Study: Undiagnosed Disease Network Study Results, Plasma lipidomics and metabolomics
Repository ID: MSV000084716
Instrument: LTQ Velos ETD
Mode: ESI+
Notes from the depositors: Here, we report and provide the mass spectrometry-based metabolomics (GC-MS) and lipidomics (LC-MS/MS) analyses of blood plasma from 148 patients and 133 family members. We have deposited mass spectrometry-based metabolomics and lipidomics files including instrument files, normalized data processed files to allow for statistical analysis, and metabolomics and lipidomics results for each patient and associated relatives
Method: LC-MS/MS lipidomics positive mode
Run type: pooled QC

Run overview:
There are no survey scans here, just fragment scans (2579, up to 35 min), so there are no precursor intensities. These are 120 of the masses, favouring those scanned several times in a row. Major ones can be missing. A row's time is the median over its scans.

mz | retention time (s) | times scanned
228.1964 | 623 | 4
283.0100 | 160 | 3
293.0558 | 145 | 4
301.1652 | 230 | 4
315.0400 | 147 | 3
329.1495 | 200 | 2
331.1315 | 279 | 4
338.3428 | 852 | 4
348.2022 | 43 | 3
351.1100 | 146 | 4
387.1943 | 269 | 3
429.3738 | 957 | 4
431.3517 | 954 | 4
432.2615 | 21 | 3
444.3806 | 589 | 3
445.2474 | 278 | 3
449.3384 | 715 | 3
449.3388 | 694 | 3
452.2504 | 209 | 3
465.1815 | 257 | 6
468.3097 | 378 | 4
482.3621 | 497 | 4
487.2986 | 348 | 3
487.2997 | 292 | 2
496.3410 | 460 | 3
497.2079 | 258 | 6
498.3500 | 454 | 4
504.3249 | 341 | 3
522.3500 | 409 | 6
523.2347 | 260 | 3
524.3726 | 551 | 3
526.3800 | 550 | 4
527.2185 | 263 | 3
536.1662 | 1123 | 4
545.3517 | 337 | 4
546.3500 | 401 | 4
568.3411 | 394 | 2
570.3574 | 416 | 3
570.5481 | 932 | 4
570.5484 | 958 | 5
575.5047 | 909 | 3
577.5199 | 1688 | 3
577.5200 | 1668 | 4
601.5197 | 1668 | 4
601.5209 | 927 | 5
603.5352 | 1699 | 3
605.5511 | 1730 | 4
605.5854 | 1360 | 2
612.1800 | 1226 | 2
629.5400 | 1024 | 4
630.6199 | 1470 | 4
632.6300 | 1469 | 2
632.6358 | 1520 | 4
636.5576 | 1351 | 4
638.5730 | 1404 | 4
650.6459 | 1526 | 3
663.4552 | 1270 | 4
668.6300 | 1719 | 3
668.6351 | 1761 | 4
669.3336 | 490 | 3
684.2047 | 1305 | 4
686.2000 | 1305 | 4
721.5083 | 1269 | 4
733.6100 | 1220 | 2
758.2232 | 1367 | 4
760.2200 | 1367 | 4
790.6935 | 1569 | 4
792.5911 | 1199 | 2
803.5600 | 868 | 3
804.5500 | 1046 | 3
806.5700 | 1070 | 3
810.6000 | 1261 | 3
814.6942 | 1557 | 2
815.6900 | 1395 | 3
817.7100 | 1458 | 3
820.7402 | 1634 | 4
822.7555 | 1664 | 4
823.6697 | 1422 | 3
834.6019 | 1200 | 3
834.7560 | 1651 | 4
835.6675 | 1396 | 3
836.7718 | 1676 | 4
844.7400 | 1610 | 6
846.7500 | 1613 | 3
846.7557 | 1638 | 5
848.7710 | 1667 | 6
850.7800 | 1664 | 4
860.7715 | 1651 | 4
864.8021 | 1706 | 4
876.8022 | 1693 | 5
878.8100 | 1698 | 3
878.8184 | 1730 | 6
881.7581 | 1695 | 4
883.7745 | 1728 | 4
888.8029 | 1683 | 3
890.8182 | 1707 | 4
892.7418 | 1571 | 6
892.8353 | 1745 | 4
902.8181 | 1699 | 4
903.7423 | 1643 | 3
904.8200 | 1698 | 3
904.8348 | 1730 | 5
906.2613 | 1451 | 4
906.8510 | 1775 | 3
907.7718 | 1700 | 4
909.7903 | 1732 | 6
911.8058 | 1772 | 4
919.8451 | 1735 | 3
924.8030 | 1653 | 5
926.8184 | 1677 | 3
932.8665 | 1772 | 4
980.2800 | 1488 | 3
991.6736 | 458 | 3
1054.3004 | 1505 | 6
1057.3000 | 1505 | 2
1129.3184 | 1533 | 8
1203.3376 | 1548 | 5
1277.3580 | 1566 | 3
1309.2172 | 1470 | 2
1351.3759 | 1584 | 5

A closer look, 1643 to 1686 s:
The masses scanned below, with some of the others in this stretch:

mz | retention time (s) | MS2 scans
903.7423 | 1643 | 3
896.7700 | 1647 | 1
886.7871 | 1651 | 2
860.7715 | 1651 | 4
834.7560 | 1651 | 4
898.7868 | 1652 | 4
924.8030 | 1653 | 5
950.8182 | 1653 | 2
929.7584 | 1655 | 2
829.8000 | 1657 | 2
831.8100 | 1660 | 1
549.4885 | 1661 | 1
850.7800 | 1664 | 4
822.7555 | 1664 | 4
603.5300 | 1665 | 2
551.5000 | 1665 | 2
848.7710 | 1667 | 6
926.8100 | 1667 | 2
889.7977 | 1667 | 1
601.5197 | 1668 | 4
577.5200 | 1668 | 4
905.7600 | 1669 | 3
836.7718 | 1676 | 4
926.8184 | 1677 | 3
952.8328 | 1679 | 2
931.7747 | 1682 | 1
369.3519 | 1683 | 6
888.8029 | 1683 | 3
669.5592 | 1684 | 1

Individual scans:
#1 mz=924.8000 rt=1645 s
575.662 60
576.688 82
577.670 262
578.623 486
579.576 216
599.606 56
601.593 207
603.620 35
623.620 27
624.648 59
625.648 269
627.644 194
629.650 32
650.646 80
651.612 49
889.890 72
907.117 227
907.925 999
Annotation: Tentative composition C59H106NO6+. A better scan would help confirm this.

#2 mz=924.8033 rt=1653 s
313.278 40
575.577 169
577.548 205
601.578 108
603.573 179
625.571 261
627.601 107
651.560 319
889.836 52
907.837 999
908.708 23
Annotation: Tentative composition C59H106NO6+.

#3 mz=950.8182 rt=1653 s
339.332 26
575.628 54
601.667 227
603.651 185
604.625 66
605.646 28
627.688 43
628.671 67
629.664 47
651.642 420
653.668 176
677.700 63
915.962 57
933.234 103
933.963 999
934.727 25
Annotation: Tentative composition C61H108NO6+. A better scan would help confirm this. Much of the strong signal is not assigned to this ion.

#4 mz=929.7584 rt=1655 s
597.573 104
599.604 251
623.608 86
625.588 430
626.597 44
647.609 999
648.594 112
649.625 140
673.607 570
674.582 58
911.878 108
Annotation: Composition C59H102NaO6+; not identified further. A better scan would help confirm this.

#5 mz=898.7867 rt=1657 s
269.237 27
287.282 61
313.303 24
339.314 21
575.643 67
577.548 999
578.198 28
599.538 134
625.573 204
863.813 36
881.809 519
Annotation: Tentative composition C57H104NO6+. A better scan would help confirm this.

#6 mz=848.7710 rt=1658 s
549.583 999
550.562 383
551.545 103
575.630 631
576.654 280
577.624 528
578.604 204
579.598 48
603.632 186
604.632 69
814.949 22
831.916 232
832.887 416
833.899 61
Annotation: Tentative composition C53H102NO6+.

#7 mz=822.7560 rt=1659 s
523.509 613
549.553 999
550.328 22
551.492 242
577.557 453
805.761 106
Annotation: Tentative composition C51H100NO6+. (p = 0.85). Likely class: Glycerolipids. A better scan would help confirm this.
Peak assignments:
m/z 577.557 C38H73O3+
m/z 523.509 C34H67O3+

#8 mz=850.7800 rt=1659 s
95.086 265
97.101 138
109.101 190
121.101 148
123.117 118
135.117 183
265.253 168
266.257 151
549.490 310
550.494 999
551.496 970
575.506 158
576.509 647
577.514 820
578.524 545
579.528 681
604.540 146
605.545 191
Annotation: Composition C53H102NO6+; not identified further. What was isolated is the M+2 isotope of that ion.

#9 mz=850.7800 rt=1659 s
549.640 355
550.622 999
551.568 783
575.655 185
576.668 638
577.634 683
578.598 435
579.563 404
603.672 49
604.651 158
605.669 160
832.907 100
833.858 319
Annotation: Tentative composition C53H102NO6+. What was isolated is the M+2 isotope of that ion.

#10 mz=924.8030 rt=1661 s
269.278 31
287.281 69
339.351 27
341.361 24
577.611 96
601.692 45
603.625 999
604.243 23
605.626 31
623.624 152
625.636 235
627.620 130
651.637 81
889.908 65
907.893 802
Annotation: Tentative composition C59H106NO6+.

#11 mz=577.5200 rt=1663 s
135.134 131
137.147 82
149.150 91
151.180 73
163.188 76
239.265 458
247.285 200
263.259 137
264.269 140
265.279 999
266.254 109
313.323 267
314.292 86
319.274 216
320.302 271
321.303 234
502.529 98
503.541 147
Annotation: Composition C37H69O4+; not identified further. A better scan would help confirm this.

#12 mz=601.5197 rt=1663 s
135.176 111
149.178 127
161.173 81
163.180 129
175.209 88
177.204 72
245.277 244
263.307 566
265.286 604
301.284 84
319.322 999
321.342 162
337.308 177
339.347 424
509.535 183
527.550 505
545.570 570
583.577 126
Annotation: Tentative composition C39H69O4+. A better scan would help confirm this.

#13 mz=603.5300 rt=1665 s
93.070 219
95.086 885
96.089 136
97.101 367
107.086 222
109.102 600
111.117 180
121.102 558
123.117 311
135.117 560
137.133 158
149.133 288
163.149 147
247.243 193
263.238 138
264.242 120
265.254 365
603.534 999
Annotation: Small ions: 163.149 C12H19+, 149.133 C11H17+, 137.133 C10H17+, 135.117 C10H15+, 123.117 C9H15+, 121.102 C9H13+, 111.117 C8H15+, 109.102 C8H13+, 107.086 C8H11+, 97.101 C7H13+, 95.086 C7H11+, 93.070 C7H9+. Candidate ion formulas, none certain: C34H71N2O6+ 0.26. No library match.

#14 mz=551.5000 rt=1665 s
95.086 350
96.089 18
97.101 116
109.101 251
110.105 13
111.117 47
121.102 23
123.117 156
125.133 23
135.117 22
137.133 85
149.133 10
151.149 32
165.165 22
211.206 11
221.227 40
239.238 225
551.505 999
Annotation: Small ions: 165.165 C12H21+, 151.149 C11H19+, 137.133 C10H17+, 135.117 C10H15+, 125.133 C9H17+, 123.117 C9H15+, 121.102 C9H13+, 111.117 C8H15+, 109.101 C8H13+, 97.101 C7H13+, 95.086 C7H11+. No confident formula. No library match.

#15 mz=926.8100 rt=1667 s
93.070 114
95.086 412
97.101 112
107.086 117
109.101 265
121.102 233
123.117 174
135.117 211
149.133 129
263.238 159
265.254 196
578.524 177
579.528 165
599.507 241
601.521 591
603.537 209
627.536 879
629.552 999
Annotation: Tentative composition C59H106NO6+.

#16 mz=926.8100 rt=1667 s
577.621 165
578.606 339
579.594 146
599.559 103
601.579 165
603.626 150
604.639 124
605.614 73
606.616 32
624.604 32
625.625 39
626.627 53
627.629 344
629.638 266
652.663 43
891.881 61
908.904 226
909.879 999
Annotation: Tentative composition C59H106NO6+. What was isolated is the M+2 isotope of that ion.

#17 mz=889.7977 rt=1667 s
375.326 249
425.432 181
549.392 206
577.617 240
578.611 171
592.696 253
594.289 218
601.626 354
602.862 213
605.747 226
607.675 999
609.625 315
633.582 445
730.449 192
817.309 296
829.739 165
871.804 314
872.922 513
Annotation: Tentative composition C55H105N2O6+. This ion alone may not settle the call.

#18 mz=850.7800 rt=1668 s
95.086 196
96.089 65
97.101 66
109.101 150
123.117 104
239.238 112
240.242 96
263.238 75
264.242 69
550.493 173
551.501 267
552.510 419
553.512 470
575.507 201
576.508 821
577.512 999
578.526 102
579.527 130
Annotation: Composition C53H102NO6+; not identified further. What was isolated is the M+2 isotope of that ion.

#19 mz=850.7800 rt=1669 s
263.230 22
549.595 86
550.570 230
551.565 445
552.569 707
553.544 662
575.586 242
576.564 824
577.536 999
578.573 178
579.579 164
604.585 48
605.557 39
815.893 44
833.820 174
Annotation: Tentative composition C53H102NO6+. What was isolated is the M+2 isotope of that ion.

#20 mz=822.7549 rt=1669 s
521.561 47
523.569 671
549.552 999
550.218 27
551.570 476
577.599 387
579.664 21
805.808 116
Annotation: Tentative composition C51H100NO6+. A better scan would help confirm this.

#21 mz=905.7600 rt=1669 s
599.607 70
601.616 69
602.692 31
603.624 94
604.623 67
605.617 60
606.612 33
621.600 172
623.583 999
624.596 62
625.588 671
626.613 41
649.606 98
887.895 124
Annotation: Tentative composition C59H101O6+. A better scan would help confirm this.

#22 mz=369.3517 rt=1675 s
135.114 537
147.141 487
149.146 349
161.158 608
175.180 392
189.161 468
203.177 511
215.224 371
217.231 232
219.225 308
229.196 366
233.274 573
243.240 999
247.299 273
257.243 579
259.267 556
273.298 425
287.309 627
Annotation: Tentative composition C27H45+. A better scan would help confirm this. Much of the strong signal is not assigned to this ion.

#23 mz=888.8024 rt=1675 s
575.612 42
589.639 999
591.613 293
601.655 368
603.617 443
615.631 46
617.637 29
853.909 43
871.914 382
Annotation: Composition C56H106NO6+; not identified further. A better scan would help confirm this.

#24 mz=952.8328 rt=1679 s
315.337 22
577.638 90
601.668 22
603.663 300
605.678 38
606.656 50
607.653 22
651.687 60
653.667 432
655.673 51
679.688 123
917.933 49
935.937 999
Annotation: Tentative composition C61H110NO6+. A better scan would help confirm this. Much of the strong signal is not assigned to this ion.

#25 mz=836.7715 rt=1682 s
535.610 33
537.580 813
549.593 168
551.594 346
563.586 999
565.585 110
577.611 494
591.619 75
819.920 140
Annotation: Tentative composition C52H102NO6+. A better scan would help confirm this.

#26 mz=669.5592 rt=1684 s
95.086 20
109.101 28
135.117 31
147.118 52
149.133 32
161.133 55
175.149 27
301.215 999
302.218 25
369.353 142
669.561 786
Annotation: A weak lead: CE 18:3, C45H74O2, [M+Na]+. (p = 0.55).
Peak assignments:
m/z 669.561 precursor
m/z 369.353 C27H45+
m/z 301.215 C18H30NaO2+
m/z 161.133 C12H17+
m/z 147.118 C11H15+

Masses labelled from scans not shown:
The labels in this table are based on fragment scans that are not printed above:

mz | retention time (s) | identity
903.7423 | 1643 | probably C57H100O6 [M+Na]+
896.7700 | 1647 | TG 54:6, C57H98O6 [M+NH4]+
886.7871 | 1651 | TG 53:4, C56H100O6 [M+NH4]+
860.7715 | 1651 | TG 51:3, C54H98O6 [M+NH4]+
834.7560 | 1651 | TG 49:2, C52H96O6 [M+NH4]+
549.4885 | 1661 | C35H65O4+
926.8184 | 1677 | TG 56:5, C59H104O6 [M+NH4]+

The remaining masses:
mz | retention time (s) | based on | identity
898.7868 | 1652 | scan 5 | tentatively C57H104NO6+
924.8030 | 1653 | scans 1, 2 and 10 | tentatively C59H106NO6+
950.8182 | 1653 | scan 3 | tentatively C61H108NO6+ (the spectrum may be mixed)
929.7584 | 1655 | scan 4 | probably C59H102NaO6+
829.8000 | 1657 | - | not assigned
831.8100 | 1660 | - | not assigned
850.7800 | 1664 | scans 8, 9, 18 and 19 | perhaps an isotope peak of C53H102NO6+
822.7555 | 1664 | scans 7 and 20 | tentatively C51H100NO6+
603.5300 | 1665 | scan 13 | not assigned
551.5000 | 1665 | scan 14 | not assigned
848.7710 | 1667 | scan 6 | tentatively C53H102NO6+
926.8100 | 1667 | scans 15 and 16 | perhaps an isotope peak of C59H106NO6+
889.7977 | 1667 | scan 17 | tentatively C55H105N2O6+
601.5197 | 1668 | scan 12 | tentatively C39H69O4+
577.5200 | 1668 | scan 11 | probably C37H69O4+
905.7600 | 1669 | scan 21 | tentatively C59H101O6+
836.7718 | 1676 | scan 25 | tentatively C52H102NO6+
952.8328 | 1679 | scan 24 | tentatively C61H110NO6+ (the spectrum may be mixed)
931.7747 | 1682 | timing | probably [M+Na]+ of the molecule that gives 926.8184 (TG 56:5)
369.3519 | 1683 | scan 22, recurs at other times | tentatively C27H45+ (the spectrum may be mixed) (perhaps background, or a peak's tail)
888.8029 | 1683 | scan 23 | probably C56H106NO6+
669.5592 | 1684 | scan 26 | tentatively CE 18:3, C45H74O2 [M+Na]+

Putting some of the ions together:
- At 1677 s, 2 masses probably come from one molecule, TG 56:5 (C59H104O6): 926.8184 [M+NH4]+ and 931.7747 [M+Na]+.